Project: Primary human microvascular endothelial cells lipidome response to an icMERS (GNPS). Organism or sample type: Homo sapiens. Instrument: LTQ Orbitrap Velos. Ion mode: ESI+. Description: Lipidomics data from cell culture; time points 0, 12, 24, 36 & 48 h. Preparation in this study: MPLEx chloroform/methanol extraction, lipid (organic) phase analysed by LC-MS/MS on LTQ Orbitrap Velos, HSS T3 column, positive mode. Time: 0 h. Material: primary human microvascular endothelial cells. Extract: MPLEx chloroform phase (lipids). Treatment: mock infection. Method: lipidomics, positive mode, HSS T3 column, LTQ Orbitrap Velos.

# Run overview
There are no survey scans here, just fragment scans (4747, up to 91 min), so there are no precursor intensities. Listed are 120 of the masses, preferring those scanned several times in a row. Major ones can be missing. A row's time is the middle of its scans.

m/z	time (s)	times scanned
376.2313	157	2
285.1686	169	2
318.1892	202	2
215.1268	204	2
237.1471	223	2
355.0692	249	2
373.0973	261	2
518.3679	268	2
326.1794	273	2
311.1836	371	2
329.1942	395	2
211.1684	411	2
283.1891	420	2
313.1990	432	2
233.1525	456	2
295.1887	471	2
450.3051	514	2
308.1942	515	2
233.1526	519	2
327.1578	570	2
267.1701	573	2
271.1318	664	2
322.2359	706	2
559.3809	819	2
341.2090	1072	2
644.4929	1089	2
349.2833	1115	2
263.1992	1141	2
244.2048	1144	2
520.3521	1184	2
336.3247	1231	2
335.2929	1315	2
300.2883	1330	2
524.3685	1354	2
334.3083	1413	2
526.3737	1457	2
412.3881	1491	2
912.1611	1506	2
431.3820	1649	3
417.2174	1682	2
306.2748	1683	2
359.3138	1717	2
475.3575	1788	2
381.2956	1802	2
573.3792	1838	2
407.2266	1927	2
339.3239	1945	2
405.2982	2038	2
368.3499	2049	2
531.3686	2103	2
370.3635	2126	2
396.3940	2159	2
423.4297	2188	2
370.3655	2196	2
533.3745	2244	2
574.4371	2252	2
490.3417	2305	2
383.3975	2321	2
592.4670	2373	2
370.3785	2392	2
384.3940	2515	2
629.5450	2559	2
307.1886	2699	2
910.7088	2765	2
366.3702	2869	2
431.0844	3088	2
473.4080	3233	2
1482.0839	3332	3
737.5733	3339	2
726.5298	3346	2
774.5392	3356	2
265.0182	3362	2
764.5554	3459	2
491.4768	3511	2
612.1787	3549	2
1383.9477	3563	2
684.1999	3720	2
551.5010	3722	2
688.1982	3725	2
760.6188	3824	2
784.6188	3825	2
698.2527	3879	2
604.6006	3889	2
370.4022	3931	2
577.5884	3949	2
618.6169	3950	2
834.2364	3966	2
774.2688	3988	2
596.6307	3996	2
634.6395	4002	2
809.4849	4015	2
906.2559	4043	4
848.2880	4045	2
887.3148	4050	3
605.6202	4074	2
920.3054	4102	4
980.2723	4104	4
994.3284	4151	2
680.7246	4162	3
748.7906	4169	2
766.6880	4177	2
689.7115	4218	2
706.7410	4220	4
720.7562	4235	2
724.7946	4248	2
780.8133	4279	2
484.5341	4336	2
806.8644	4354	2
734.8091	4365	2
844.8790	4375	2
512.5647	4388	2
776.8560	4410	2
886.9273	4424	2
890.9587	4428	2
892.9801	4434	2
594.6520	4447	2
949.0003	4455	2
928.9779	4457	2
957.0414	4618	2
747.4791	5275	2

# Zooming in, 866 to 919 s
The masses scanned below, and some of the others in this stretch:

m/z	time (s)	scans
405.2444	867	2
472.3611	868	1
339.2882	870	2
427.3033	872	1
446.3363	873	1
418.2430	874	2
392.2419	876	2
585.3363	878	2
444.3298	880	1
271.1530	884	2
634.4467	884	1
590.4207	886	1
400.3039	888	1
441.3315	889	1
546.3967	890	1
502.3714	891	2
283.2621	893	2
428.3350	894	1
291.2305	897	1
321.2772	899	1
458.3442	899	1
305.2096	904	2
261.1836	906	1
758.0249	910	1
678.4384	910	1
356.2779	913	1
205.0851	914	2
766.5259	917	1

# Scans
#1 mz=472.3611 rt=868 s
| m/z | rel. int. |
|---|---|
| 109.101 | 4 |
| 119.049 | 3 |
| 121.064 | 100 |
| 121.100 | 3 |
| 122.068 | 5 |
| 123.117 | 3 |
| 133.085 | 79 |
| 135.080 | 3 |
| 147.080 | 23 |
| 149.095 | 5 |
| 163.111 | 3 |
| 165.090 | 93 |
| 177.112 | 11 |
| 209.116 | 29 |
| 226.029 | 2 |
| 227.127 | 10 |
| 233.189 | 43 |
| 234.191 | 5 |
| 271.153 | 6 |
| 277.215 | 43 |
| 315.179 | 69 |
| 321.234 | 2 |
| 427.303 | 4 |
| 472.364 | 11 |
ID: C26H50NO6+; most likely C26H46O6 as [M+NH4]+. No structure assigned. (p = 0.82).
Ranked candidates for C26H46O6 [M+NH4]+: 0.11 CCOCCOCCOCCOCCOCCOc1ccc(C(C)(C)CC(C)(C)C)cc1; 0.03 CCCCCCCC(C)(C)c1ccc(OCCOCCOCCOCCOCCO)cc1 (in silico); 0.86 something else
Peak formulas, by exact mass: m/z 121.064 C8H9O+; m/z 147.080 C10H11O+; m/z 149.095 C10H13O+; m/z 165.090 C10H13O2+; m/z 209.116 C12H17O3+; m/z 227.127 C12H19O4+; m/z 233.189 C16H25O+; m/z 271.153 C14H23O5+; m/z 315.179 C16H27O6+; m/z 427.303 C24H43O6+; m/z 472.364 C26H50NO6+ precursor

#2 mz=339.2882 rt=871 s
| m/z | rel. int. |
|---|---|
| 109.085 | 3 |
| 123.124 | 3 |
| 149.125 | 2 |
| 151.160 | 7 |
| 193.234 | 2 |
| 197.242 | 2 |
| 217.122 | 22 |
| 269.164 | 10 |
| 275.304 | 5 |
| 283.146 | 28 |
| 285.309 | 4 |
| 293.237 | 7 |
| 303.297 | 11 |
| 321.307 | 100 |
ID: Composition C21H39O3+; not identified further. This scan alone may not settle the call. Some main peaks are unassigned, so the spectrum may be mixed.

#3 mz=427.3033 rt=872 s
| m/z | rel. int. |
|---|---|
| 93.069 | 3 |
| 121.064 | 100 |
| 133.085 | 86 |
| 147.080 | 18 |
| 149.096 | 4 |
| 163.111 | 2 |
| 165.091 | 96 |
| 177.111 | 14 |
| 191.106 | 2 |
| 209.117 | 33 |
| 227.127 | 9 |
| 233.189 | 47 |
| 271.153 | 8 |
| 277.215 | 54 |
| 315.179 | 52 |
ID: [M+H]+ of C24H42O6; best candidate, uncertain: CC(C)(C)CC(C)(C)c1ccc(OCCOCCOCCOCCOCCO)cc1. (p = 0.69). Likely class: Benzene and substituted derivatives.
Ranked candidates for C24H42O6 [M+H]+: 0.69 CC(C)(C)CC(C)(C)c1ccc(OCCOCCOCCOCCOCCO)cc1; 0.04 CCCCCC(C)(C)c1ccc(OCCOCCOCCOCCOCCO)cc1; 0.27 something else
Peak formulas, by exact mass: m/z 121.064 C8H9O+; m/z 147.080 C10H11O+; m/z 165.091 C10H13O2+; m/z 209.117 C12H17O3+; m/z 227.127 C12H19O4+; m/z 233.189 C16H25O+; m/z 271.153 C14H23O5+; m/z 277.215 C18H29O2+; m/z 315.179 C16H27O6+

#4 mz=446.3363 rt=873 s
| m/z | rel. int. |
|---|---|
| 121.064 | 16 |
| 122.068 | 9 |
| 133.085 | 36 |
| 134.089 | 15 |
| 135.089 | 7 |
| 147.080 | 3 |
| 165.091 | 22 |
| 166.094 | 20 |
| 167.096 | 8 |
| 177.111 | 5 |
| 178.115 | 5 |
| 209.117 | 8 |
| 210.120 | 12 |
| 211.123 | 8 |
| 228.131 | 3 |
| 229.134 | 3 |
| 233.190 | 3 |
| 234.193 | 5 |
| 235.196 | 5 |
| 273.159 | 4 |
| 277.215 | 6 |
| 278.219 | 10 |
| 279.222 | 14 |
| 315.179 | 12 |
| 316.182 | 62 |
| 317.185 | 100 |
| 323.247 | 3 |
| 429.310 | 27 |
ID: Neutral losses: NH3 to 429.310. Fragments with one fitting formula: 133.085 C6H13O3+, 121.064 C8H9O+. No confident formula. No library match.

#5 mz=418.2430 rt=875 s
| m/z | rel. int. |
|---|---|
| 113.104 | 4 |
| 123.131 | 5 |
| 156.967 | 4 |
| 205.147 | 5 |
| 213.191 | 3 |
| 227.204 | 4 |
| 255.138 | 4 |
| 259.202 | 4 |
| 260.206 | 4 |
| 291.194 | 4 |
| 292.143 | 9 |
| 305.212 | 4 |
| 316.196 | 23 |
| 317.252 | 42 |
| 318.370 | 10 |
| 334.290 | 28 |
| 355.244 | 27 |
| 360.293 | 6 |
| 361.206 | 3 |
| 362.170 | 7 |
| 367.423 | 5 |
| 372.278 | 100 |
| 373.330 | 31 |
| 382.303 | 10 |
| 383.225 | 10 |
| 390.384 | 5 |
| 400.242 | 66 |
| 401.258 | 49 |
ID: Composition C21H32N5O4+; not identified further. This scan alone may not settle the call.

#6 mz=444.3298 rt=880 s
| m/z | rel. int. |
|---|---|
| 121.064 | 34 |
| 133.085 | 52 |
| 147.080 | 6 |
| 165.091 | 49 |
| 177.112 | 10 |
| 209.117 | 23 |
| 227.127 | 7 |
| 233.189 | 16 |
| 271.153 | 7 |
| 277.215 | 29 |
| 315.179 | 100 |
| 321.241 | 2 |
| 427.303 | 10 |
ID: [M+NH4]+ of C24H42O6, probably CC(C)(C)CC(C)(C)c1ccc(OCCOCCOCCOCCOCCO)cc1. (p = 0.71).
Ranked candidates for C24H42O6 [M+NH4]+: 0.71 CC(C)(C)CC(C)(C)c1ccc(OCCOCCOCCOCCOCCO)cc1; 0.04 CCCCCC(C)(C)c1ccc(OCCOCCOCCOCCOCCO)cc1; 0.25 something else
Peak formulas, by exact mass: m/z 121.064 C8H9O+; m/z 147.080 C10H11O+; m/z 165.091 C10H13O2+; m/z 209.117 C12H17O3+; m/z 227.127 C12H19O4+; m/z 233.189 C16H25O+ (piece *CCOc1ccc(C(C)(C)CC(C)(C)C)cc1); m/z 271.153 C14H23O5+; m/z 315.179 C16H27O6+ (piece *c1ccc(OCCOCCOCCOCCOCCO)cc1); m/z 427.303 C24H43O6+

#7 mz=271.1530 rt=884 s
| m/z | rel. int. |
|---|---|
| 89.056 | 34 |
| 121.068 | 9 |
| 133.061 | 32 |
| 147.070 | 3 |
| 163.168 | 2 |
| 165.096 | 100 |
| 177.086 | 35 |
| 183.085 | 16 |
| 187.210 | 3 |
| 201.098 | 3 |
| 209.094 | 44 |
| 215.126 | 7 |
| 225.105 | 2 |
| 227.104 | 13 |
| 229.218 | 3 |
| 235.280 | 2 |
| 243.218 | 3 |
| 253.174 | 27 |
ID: Composition C14H23O5+; not identified further. This scan alone may not settle the call. Some main peaks are unassigned, so the spectrum may be mixed.

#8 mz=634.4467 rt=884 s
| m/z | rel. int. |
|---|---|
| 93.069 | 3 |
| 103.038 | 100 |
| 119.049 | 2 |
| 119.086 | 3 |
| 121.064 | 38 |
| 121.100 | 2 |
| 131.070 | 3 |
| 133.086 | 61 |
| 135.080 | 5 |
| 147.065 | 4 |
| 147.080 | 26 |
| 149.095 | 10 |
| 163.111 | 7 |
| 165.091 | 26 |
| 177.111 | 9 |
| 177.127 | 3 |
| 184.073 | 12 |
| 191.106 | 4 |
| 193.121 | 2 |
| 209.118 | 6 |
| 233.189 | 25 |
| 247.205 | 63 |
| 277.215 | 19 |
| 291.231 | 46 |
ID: [M+NH4]+ of C33H60O10; probably Nonoxynol-9, CCCCCCCCCc1ccc(OCCOCCOCCOCCOCCOCCOCCOCCOCCO)cc1 or a near isomer. (p = 0.90).
Ranked candidates for C33H60O10 [M+NH4]+: 0.49 Nonoxynol-9, CCCCCCCCCc1ccc(OCCOCCOCCOCCOCCOCCOCCOCCOCCO)cc1; 0.05 CCC(C)CCC(CC)c1ccc(OCCOCCOCCOCCOCCOCCOCCOCCOCCO)cc1; 0.03 CCCCCCC(C)(C)c1ccc(OCCOCCOCCOCCOCCOCCOCCOCCOCCO)cc1; 0.43 something else
Peak formulas, by exact mass: m/z 103.038 C4H7O3+; m/z 121.064 C8H9O+; m/z 133.086 C6H13O3+; m/z 135.080 C9H11O+; m/z 147.065 C6H11O4+; m/z 147.080 C10H11O+; m/z 149.095 C10H13O+; m/z 163.111 C11H15O+; m/z 165.091 C10H13O2+; m/z 177.111 C8H17O4+; m/z 233.189 C16H25O+; m/z 247.205 C17H27O+; m/z 277.215 C18H29O2+; m/z 291.231 C19H31O2+

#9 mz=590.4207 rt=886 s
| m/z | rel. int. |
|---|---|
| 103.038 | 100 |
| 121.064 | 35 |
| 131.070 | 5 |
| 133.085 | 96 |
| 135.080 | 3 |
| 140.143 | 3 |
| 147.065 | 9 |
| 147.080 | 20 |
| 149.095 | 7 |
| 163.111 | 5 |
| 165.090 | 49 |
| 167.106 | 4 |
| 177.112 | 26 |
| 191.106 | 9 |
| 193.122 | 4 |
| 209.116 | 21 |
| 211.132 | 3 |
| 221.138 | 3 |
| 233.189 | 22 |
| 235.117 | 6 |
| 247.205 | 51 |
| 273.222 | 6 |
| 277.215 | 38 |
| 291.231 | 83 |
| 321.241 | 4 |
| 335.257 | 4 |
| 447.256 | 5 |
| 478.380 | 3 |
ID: [M+NH4]+ of C31H56O9; a weak lead is CCCCCCCCCc1ccc(OCCOCCOCCOCCOCCOCCOCCOCCO)cc1 or something close to it. (p = 0.52).
Ranked candidates for C31H56O9 [M+NH4]+: 0.20 CCCCCCCCCc1ccc(OCCOCCOCCOCCOCCOCCOCCOCCO)cc1; 0.11 CCCCCCC(C)(C)c1ccc(OCCOCCOCCOCCOCCOCCOCCOCCO)cc1; 0.69 something else
Peak formulas, by exact mass: m/z 103.038 C4H7O3+; m/z 121.064 C8H9O+; m/z 131.070 C6H11O3+; m/z 147.065 C6H11O4+; m/z 147.080 C10H11O+; m/z 149.095 C10H13O+; m/z 163.111 C11H15O+; m/z 165.090 C10H13O2+; m/z 191.106 C12H15O2+; m/z 209.116 C12H17O3+; m/z 233.189 C16H25O+; m/z 235.117 C10H19O6+; m/z 247.205 C17H27O+; m/z 273.222 C19H29O+; m/z 277.215 C18H29O2+; m/z 291.231 C19H31O2+; m/z 447.256 C22H39O9+

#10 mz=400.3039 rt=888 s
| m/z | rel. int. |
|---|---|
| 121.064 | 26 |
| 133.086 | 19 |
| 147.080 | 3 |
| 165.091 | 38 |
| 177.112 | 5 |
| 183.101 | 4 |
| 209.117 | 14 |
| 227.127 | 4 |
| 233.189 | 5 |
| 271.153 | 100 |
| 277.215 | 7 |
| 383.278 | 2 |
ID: Composition C22H42NO5+; not identified further. (p = 1.00).
Peak formulas, by exact mass: m/z 121.064 C8H9O+; m/z 165.091 C10H13O2+; m/z 209.117 C12H17O3+; m/z 271.153 C14H23O5+

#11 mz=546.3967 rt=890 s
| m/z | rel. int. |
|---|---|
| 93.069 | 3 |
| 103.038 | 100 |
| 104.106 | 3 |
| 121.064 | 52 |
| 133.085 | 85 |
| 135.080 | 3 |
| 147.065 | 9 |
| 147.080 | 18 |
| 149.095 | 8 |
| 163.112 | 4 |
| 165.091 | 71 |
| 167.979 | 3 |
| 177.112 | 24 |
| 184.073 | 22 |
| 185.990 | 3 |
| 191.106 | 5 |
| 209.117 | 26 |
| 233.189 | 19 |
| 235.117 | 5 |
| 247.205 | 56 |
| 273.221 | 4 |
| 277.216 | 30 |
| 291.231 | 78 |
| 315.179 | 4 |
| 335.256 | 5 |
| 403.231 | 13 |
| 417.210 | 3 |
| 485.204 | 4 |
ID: [M+NH4]+ of C29H52O8; a weak lead is CCCCCCCCCc1ccc(OCCOCCOCCOCCOCCOCCOCCO)cc1 or something close to it. (p = 0.51).
Ranked candidates for C29H52O8 [M+NH4]+: 0.21 CCCCCCCCCc1ccc(OCCOCCOCCOCCOCCOCCOCCO)cc1; 0.17 CCCCCCC(C)(C)c1ccc(OCCOCCOCCOCCOCCOCCOCCO)cc1; 0.62 something else
Peak formulas, by exact mass: m/z 103.038 C4H7O3+; m/z 121.064 C8H9O+; m/z 147.065 C6H11O4+; m/z 147.080 C10H11O+; m/z 149.095 C10H13O+; m/z 163.112 C11H15O+; m/z 165.091 C10H13O2+; m/z 191.106 C12H15O2+; m/z 209.117 C12H17O3+; m/z 233.189 C16H25O+; m/z 235.117 C10H19O6+; m/z 247.205 C17H27O+; m/z 277.216 C18H29O2+; m/z 291.231 C19H31O2+; m/z 403.231 C20H35O8+

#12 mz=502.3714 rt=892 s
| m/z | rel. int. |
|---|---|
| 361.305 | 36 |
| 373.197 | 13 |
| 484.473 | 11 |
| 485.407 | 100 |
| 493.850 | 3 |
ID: Composition C27H52NO7+; not identified further. This scan alone may not settle the call. Some main peaks are unassigned, so the spectrum may be mixed.

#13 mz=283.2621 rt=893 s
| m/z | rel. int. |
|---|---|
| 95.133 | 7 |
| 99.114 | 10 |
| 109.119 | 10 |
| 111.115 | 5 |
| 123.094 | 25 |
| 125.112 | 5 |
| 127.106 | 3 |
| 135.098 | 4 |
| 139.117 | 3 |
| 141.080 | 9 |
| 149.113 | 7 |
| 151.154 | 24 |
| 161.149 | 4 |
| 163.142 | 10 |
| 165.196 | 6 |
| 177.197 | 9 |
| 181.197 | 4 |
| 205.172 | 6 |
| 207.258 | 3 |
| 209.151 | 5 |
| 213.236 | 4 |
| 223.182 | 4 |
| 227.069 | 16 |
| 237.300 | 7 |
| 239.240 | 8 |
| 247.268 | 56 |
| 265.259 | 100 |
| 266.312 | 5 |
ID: Composition C18H35O2+; not identified further. This scan alone may not settle the call. Some main peaks are unassigned, so the spectrum may be mixed.

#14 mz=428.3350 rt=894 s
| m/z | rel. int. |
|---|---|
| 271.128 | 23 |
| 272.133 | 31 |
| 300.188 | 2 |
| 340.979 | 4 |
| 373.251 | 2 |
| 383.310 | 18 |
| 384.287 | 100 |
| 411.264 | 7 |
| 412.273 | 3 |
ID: C24H46NO5+; most likely C24H42O5 as [M+NH4]+. No structure assigned. This scan alone may not settle the call. (p = 0.90)

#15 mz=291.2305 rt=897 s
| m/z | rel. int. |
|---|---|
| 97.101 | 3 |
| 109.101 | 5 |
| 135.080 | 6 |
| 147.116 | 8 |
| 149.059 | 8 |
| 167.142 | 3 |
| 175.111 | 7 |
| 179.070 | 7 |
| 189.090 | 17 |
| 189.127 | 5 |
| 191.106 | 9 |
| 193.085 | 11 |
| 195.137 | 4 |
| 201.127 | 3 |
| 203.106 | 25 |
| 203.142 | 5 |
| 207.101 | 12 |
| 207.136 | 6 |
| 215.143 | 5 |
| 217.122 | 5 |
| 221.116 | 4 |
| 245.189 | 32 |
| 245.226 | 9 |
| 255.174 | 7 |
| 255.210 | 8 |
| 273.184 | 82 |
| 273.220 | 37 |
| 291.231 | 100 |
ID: Composition C19H31O2+; not identified further.

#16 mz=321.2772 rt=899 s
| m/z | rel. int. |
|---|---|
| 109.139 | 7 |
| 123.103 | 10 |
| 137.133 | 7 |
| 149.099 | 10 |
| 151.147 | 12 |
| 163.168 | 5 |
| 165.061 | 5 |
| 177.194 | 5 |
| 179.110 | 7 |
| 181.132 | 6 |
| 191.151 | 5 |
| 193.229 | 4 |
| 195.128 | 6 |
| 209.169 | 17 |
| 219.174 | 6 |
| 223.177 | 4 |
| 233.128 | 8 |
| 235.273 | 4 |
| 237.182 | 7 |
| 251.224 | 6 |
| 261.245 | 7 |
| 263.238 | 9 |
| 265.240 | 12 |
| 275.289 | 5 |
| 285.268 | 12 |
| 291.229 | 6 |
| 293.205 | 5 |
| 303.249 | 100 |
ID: Tentative composition C21H37O2+. This scan alone may not settle the call. Some main peaks are unassigned, so the spectrum may be mixed.

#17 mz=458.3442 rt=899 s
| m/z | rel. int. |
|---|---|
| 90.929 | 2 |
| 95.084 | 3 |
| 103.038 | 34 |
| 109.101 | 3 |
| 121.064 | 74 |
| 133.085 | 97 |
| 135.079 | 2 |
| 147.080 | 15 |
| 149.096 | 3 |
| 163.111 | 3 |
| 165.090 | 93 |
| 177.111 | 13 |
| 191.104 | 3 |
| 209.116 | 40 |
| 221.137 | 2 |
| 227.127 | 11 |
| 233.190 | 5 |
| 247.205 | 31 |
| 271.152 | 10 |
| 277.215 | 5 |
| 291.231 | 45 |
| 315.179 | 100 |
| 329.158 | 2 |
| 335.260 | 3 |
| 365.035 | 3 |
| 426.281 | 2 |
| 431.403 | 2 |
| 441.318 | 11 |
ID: [M+NH4]+ of C25H44O6; a weak lead is CCCCCCC(C)(C)c1ccc(OCCOCCOCCOCCOCCO)cc1 or something close to it. (p = 0.51). Likely class: Benzene and substituted derivatives.
Ranked candidates for C25H44O6 [M+NH4]+: 0.39 CCCCCCC(C)(C)c1ccc(OCCOCCOCCOCCOCCO)cc1; 0.16 CCCCCCCCCc1ccc(OCCOCCOCCOCCOCCO)cc1; 0.45 something else
Peak formulas, by exact mass: m/z 103.038 C4H7O3+; m/z 121.064 C8H9O+; m/z 147.080 C10H11O+; m/z 165.090 C10H13O2+; m/z 209.116 C12H17O3+; m/z 227.127 C12H19O4+; m/z 233.190 C16H25O+; m/z 247.205 C17H27O+; m/z 271.152 C14H23O5+; m/z 315.179 C16H27O6+; m/z 441.318 C25H45O6+

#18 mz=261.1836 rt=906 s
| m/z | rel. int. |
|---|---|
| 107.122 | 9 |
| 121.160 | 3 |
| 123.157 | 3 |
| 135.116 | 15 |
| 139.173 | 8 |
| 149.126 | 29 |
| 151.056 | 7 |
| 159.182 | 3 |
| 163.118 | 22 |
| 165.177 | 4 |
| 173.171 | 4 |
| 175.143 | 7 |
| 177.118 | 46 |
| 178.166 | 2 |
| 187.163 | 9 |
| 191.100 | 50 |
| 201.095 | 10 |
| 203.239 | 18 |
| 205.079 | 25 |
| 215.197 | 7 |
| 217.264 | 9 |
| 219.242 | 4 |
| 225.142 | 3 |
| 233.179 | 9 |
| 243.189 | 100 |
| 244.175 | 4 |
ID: Composition C17H25O2+; not identified further. This scan alone may not settle the call. Some main peaks are unassigned, so the spectrum may be mixed.

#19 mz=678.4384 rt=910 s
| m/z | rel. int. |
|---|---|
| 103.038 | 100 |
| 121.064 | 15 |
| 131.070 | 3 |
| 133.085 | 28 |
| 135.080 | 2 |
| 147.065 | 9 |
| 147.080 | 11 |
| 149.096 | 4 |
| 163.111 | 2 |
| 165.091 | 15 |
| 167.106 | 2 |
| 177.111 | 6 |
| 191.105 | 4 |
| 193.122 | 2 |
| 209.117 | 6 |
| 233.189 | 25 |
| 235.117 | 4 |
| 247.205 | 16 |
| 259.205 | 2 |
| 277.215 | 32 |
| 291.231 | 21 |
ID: C34H64NO12+; most likely C34H60O12 as [M+NH4]+. No structure assigned. (p = 0.99).
Ranked candidates for C34H60O12 [M+NH4]+: 0.14 CC(C)(C)CC(C)(C)c1ccc(OCCOCCOCCOCCOCCOCCOCCOCCOCCOCC(=O)O)cc1 (in silico); 0.14 CCCCCCCCc1ccc(OCCOCCOCCOCCOCCOCCOCCOCCOCCOCC(=O)O)cc1; 0.72 something else
Peak formulas, by exact mass: m/z 103.038 C4H7O3+; m/z 121.064 C8H9O+; m/z 133.085 C6H13O3+; m/z 147.065 C6H11O4+; m/z 147.080 C10H11O+; m/z 149.096 C10H13O+; m/z 165.091 C10H13O2+; m/z 177.111 C8H17O4+; m/z 191.105 C12H15O2+; m/z 209.117 C12H17O3+; m/z 233.189 C16H25O+; m/z 235.117 C10H19O6+; m/z 247.205 C17H27O+; m/z 277.215 C18H29O2+; m/z 291.231 C19H31O2+

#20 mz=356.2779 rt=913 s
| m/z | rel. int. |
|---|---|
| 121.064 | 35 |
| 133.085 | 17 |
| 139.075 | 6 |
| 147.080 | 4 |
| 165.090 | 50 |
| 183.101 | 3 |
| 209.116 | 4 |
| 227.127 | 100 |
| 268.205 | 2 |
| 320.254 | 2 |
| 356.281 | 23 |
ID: Composition C20H38NO4+; not identified further. (p = 1.00). Likely class: Benzene and substituted derivatives.
Peak formulas, by exact mass: m/z 121.064 C8H9O+; m/z 139.075 C8H11O2+; m/z 165.090 C10H13O2+; m/z 227.127 C12H19O4+; m/z 356.281 C20H38NO4+ precursor

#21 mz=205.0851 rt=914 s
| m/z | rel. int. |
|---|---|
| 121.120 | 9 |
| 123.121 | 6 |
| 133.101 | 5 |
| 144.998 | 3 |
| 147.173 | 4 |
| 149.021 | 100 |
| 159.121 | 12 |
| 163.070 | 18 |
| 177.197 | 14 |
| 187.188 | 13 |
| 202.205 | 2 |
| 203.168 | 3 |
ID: Tentative composition C12H13O3+. Some main peaks are unassigned, so the spectrum may be mixed.

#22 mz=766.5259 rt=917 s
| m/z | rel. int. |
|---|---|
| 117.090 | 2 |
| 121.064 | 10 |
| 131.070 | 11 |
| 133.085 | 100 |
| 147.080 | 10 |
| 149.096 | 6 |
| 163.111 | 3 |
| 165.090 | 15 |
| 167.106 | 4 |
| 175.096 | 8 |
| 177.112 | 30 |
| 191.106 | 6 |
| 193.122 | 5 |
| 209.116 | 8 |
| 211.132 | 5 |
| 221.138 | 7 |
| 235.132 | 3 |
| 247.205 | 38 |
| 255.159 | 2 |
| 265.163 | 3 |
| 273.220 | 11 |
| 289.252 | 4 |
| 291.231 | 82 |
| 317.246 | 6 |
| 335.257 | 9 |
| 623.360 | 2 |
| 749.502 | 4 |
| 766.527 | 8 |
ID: [M+NH4]+ of C39H72O13; a weak lead is CCCCCCCCCc1ccc(OCCOCCOCCOCCOCCOCCOCCOCCOCCOCCOCCOCCO)cc1 or something close to it. (p = 0.53).
Ranked candidates for C39H72O13 [M+NH4]+: 0.36 CCCCCCCCCc1ccc(OCCOCCOCCOCCOCCOCCOCCOCCOCCOCCOCCOCCO)cc1; 0.04 CCC(C)CCC(CC)c1ccc(OCCOCCOCCOCCOCCOCCOCCOCCOCCOCCOCCOCCO)cc1; 0.03 CCCCCCC(C)(C)c1ccc(OCCOCCOCCOCCOCCOCCOCCOCCOCCOCCOCCOCCO)cc1; 0.57 something else
Peak formulas, by exact mass: m/z 121.064 C8H9O+; m/z 131.070 C6H11O3+; m/z 133.085 C6H13O3+; m/z 147.080 C10H11O+; m/z 149.096 C10H13O+; m/z 165.090 C10H13O2+; m/z 175.096 C8H15O4+; m/z 177.112 C8H17O4+; m/z 191.106 C12H15O2+; m/z 193.122 C12H17O2+; m/z 209.116 C12H17O3+; m/z 211.132 C12H19O3+; m/z 221.138 C10H21O5+; m/z 247.205 C17H27O+; m/z 273.220 C19H29O+; m/z 289.252 C20H33O+; m/z 291.231 C19H31O2+; m/z 317.246 C21H33O2+; m/z 335.257 C21H35O3+; m/z 749.502 C39H73O13+; m/z 766.527 C39H76NO13+ precursor

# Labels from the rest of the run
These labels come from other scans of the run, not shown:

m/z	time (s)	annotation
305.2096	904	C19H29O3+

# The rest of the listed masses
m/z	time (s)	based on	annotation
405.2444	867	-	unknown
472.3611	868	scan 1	probably C26H46O6 [M+NH4]+
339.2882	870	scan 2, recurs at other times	probably C21H39O3+ (the spectrum may be mixed) (perhaps background, or a peak's tail)
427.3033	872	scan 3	tentatively CC(C)(C)CC(C)(C)c1ccc(OCCOCCOCCOCCOCCO)cc1, C24H42O6 [M+H]+, usually a lab contaminant
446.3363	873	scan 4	unknown
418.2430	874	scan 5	probably C21H32N5O4+
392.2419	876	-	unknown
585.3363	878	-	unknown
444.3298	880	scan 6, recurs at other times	likely CC(C)(C)CC(C)(C)c1ccc(OCCOCCOCCOCCOCCO)cc1, C24H42O6 [M+NH4]+, usually a lab contaminant (perhaps background, or a peak's tail)
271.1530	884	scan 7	probably C14H23O5+ (the spectrum may be mixed)
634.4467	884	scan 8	likely Nonoxynol-9 or an isomer, C33H60O10 [M+NH4]+, usually a lab contaminant
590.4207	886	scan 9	tentatively CCCCCCCCCc1ccc(OCCOCCOCCOCCOCCOCCOCCOCCO)cc1 or an isomer, C31H56O9 [M+NH4]+, usually a lab contaminant
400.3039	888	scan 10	C22H42NO5+
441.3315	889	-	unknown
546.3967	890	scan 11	tentatively CCCCCCCCCc1ccc(OCCOCCOCCOCCOCCOCCOCCO)cc1 or an isomer, C29H52O8 [M+NH4]+, usually a lab contaminant
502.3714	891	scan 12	probably C27H52NO7+ (the spectrum may be mixed)
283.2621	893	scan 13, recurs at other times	probably C18H35O2+ (the spectrum may be mixed) (perhaps background, or a peak's tail)
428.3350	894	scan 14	probably C24H42O5 [M+NH4]+
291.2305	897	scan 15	probably C19H31O2+
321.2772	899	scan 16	tentatively C21H37O2+ (the spectrum may be mixed)
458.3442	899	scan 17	tentatively CCCCCCC(C)(C)c1ccc(OCCOCCOCCOCCOCCO)cc1 or an isomer, C25H44O6 [M+NH4]+, usually a lab contaminant
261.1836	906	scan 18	probably C17H25O2+ (the spectrum may be mixed)
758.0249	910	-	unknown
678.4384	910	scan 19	probably C34H60O12 [M+NH4]+
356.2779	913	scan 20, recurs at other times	C20H38NO4+ (perhaps background, or a peak's tail)
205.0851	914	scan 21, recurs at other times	tentatively C12H13O3+ (the spectrum may be mixed) (perhaps background, or a peak's tail)
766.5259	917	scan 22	tentatively CCCCCCCCCc1ccc(OCCOCCOCCOCCOCCOCCOCCOCCOCCOCCOCCOCCO)cc1 or an isomer, C39H72O13 [M+NH4]+, usually a lab contaminant